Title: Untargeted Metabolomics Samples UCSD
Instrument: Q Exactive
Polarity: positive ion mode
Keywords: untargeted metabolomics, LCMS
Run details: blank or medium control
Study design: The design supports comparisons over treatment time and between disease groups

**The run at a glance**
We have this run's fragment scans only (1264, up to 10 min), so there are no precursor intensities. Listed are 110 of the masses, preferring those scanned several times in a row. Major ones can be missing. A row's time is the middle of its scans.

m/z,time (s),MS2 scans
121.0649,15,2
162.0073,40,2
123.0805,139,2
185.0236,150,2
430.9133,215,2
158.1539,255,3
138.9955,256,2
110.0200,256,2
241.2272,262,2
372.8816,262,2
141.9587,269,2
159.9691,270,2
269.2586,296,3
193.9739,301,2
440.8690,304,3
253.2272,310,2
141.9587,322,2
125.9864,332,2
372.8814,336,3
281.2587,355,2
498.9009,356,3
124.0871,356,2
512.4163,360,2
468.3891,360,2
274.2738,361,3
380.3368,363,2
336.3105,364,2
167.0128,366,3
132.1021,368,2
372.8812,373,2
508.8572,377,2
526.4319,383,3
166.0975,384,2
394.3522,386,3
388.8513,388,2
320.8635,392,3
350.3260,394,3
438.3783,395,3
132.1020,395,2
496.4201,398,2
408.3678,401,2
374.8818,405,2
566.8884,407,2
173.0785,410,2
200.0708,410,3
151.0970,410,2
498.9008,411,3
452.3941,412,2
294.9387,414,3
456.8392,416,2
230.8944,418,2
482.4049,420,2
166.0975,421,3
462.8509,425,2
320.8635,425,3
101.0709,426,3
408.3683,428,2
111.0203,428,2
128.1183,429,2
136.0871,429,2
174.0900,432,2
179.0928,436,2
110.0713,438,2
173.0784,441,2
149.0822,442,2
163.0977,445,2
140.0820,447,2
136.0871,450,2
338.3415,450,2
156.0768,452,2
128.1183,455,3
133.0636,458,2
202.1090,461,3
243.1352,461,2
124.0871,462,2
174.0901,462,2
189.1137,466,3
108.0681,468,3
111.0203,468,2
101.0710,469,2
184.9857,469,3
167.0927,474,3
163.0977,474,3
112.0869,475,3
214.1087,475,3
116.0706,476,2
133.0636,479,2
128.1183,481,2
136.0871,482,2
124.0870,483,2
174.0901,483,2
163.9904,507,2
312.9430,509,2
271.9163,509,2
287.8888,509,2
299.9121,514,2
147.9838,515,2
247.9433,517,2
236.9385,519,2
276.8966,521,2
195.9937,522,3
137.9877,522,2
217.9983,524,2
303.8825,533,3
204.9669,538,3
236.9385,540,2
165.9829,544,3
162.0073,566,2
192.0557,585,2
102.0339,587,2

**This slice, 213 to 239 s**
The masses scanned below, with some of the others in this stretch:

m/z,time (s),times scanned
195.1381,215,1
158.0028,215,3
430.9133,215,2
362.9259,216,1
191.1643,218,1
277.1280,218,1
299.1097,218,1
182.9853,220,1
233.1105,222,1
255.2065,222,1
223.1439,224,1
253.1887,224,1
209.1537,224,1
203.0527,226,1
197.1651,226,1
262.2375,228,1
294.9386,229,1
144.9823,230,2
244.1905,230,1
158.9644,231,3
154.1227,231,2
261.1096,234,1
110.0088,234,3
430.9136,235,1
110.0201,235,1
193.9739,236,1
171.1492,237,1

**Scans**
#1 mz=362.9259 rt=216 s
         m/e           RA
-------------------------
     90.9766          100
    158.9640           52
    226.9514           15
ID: Reads as salt cluster ion. Estimated probability 0.94.

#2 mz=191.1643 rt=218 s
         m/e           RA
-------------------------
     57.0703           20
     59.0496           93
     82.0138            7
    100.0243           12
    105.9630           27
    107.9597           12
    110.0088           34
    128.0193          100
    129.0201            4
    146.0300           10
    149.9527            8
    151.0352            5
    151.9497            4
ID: Ion C10H23O3+, likely [M+H]+ of C10H22O3; structure open. Some main peaks are unassigned, so the spectrum may be mixed.

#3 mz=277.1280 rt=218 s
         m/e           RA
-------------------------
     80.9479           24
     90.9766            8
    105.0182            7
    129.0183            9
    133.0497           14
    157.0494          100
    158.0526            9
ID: Likely Triethyl citrate, CCOC(=O)CC(O)(CC(=O)OCC)C(=O)OCC (C12H20O7, [M+H]+). Estimated probability 0.85. Likely class: Carboxylic acids and derivatives.
Possible structures for C12H20O7 [M+H]+ (probability):
Triethyl citrate, CCOC(=O)CC(O)(CC(=O)OCC)C(=O)OCC, p=85%
something else, p=15%
Assigned peaks:
105.0182: C3H5O4+
129.0183: C5H5O4+
133.0497: C5H9O4+
157.0494: C7H9O4+

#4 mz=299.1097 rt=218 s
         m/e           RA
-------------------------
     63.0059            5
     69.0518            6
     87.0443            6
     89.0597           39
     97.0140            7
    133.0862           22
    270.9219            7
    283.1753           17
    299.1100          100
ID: Appears at about the same time as scan 3, and together they fit one molecule, C12H20O7, as [M+H]+ there and [M+Na]+ here. [M+Na]+ of C12H20O7; best candidate, uncertain: Triethyl citrate, CCOC(=O)CC(O)(CC(=O)OCC)C(=O)OCC. A better scan would help confirm this. Estimated probability 0.57.
Possible structures for C12H20O7 [M+Na]+ (probability):
Triethyl citrate, CCOC(=O)CC(O)(CC(=O)OCC)C(=O)OCC, p=57%
something else, p=43%
Assigned peaks:
87.0443: C4H7O2+
89.0597: C4H9O2+
133.0862: C6H13O3+
299.1100: C12H20NaO7+ (precursor)

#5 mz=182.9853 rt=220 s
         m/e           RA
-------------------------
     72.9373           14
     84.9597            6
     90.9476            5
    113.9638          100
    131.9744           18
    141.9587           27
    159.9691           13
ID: Reads as inorganic or metal-containing ion. Estimated probability 0.80.

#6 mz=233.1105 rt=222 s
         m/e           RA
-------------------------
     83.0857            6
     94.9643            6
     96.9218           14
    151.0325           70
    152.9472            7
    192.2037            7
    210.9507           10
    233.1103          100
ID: Ion C13H17N2S+, likely [M+H]+ of C13H16N2S; structure open. Estimated probability 0.72.
Possible structures for C13H16N2S [M+H]+ (probability):
N-Cyclohexyl-1,3-benzothiazol-2-amine, c1ccc2sc(NC3CCCCC3)nc2c1, p=12%
something else, p=88%
Assigned peaks:
83.0857: C6H11+
151.0325: C7H7N2S+ (loss of C6H10)
233.1103: C13H17N2S+ (precursor)

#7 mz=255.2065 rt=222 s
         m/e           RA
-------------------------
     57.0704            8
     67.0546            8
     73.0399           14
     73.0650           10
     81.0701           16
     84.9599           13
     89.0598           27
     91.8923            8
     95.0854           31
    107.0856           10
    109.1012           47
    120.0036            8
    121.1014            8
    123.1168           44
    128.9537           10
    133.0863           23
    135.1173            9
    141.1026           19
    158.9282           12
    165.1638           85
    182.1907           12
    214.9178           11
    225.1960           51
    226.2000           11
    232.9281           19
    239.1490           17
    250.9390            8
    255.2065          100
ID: Tentative composition C14H27N2O2+. Estimated probability 0.85.
Assigned peaks:
57.0704: C4H9+
67.0546: C5H7+
73.0399: C2H5N2O+
73.0650: C4H9O+
81.0701: C6H9+
95.0854: C7H11+
107.0856: C8H11+
109.1012: C8H13+
121.1014: C9H13+
123.1168: C9H15+
135.1173: C10H15+
141.1026: C7H13N2O+
165.1638: C12H21+ (loss of C2H6N2O2)
182.1907: C12H24N+ (loss of C2H3NO2)
225.1960: C13H25N2O+ (loss of CH2O)
255.2065: C14H27N2O2+ (precursor)

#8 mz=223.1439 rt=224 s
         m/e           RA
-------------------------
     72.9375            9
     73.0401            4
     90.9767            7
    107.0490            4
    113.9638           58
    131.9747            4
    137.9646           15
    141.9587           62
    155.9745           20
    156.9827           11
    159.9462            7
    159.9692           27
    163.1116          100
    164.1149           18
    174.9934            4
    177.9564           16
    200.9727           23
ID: Tentative composition C12H19N2O2+. Some main peaks are unassigned, so the spectrum may be mixed.

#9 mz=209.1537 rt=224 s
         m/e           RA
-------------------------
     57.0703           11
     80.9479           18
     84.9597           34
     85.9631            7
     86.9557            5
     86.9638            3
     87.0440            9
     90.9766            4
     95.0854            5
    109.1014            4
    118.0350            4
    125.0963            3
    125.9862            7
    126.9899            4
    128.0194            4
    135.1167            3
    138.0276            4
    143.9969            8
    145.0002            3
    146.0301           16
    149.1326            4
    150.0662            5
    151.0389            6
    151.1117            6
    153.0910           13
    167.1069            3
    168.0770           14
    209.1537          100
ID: Tentative composition C13H21O2+. A better scan would help confirm this.

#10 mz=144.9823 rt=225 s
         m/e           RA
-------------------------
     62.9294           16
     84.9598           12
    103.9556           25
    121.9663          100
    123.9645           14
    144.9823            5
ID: Reads as inorganic or metal-containing ion. Estimated probability 0.80.

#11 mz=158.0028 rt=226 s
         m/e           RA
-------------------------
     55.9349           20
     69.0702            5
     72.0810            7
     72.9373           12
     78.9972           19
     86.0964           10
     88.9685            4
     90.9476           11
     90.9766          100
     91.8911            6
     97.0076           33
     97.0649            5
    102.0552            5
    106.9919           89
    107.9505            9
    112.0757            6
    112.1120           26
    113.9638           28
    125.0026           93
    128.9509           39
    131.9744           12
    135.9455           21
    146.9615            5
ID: Unknown.

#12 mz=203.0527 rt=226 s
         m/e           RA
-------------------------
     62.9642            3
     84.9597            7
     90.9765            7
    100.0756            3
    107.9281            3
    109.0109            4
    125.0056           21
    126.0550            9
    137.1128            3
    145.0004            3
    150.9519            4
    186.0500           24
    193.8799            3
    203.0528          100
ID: Likely Diphenylsulfoxide, [O-][S+](c1ccccc1)c1ccccc1 (C12H10OS, [M+H]+). Estimated probability 0.83. Likely class: Benzene and substituted derivatives.
Possible structures for C12H10OS [M+H]+ (probability):
Diphenylsulfoxide, [O-][S+](c1ccccc1)c1ccccc1, p=83%
something else, p=17%
Assigned peaks:
109.0109: C6H5S+ (loss of C6H6O)
125.0056: C6H5OS+ (loss of C6H6)
186.0500: C12H10S+•
203.0528: C12H11OS+ (precursor)

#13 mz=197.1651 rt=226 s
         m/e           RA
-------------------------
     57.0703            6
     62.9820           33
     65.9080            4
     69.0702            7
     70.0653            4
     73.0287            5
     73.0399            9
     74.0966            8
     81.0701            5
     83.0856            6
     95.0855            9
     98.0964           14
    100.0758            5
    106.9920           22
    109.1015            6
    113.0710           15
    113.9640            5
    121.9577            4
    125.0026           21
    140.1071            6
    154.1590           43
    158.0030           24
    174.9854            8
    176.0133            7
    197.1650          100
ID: Neutral losses: HNCO to 154.1590.

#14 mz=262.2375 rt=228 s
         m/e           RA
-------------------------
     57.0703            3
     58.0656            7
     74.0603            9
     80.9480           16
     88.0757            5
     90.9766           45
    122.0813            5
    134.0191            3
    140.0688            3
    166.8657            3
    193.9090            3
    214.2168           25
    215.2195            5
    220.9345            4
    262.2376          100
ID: Unknown.

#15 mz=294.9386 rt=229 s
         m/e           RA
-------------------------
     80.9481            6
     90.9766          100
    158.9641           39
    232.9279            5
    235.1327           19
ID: Reads as salt cluster ion. Estimated probability 0.80.

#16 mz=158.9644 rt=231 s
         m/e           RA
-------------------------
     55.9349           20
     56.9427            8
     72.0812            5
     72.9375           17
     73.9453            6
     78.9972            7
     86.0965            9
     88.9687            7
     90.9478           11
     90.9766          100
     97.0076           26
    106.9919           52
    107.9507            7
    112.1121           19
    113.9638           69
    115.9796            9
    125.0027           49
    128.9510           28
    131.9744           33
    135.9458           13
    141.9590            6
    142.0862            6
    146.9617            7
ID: No annotation.

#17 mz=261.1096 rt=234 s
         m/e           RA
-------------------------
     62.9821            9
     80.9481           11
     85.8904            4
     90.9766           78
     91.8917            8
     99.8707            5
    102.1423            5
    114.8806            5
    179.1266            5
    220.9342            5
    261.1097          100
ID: Ion formula C13H18NaO4+; adduct and structure open. Another ion of the same compound would help confirm this.

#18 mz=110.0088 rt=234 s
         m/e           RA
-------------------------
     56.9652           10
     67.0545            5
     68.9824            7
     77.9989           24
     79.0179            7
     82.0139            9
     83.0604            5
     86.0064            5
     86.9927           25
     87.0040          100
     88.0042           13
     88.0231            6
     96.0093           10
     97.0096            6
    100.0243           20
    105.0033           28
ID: Likely magnesium adduct ion: MgC3H4NO2+. Estimated probability 0.94.

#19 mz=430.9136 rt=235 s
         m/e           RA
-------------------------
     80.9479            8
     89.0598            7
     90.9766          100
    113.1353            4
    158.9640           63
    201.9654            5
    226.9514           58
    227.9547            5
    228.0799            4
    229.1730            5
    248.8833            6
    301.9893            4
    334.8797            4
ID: Reads as salt cluster ion. Estimated probability 0.84.

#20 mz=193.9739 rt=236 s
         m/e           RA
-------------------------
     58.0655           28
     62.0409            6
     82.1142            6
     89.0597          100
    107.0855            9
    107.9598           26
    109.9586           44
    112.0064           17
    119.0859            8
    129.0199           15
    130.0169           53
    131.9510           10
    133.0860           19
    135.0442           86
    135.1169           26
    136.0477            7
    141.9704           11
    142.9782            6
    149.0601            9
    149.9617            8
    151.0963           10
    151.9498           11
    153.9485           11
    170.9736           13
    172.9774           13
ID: No confident match or formula.

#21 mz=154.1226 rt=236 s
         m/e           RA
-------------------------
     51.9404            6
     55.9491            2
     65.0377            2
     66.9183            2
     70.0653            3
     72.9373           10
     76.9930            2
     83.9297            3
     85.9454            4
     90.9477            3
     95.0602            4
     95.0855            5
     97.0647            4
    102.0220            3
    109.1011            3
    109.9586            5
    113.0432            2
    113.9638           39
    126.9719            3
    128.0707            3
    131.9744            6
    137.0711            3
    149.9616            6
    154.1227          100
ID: Reads as inorganic or metal-containing ion. Estimated probability 0.80.

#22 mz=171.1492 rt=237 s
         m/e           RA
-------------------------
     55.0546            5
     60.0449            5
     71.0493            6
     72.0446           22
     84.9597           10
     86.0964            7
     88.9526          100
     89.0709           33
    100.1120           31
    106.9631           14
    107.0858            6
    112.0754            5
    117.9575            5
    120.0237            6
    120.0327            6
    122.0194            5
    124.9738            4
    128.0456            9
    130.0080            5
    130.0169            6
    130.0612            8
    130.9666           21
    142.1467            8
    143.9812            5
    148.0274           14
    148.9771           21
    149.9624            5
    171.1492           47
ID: Tentative composition C9H19N2O+. Some main peaks are unassigned, so the spectrum may be mixed.

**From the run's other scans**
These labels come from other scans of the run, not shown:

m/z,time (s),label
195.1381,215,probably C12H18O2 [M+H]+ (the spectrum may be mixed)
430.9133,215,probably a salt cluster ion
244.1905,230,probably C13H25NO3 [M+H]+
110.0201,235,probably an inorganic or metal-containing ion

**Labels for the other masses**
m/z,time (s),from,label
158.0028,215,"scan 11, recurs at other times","unlabelled (perhaps background, or a peak's tail)"
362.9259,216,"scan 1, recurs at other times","probably a salt cluster ion (perhaps background, or a peak's tail)"
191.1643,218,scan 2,probably C10H22O3 [M+H]+ (the spectrum may be mixed)
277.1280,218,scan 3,"likely Triethyl citrate, C12H20O7 [M+H]+, usually a lab contaminant"
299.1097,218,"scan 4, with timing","probably [M+Na]+ of the molecule that gives 277.1280 (likely Triethyl citrate), usually a lab contaminant"
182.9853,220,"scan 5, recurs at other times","probably an inorganic or metal-containing ion (perhaps background, or a peak's tail)"
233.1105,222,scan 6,probably C13H16N2S [M+H]+
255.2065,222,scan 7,tentatively C14H27N2O2+
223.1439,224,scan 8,tentatively C12H19N2O2+ (the spectrum may be mixed)
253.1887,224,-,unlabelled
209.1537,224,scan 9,tentatively C13H21O2+
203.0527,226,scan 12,"likely Diphenylsulfoxide, C12H10OS [M+H]+, usually a lab contaminant"
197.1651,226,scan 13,unlabelled
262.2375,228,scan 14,unlabelled
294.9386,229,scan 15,probably a salt cluster ion
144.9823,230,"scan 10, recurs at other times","probably an inorganic or metal-containing ion (perhaps background, or a peak's tail)"
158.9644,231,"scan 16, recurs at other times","unlabelled (perhaps background, or a peak's tail)"
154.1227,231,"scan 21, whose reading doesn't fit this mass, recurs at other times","unlabelled (perhaps background, or a peak's tail)"
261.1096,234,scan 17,probably C13H18NaO4+
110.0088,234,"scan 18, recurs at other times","probably a magnesium adduct ion (perhaps background, or a peak's tail)"
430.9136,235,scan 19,probably a salt cluster ion
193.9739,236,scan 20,unlabelled
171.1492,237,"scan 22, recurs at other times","tentatively C9H19N2O+ (the spectrum may be mixed) (perhaps background, or a peak's tail)"

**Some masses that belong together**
- At 218 s, 2 masses probably come from one molecule, likely Triethyl citrate (C12H20O7), usually a lab contaminant: 277.1280 [M+H]+ and 299.1097 [M+Na]+.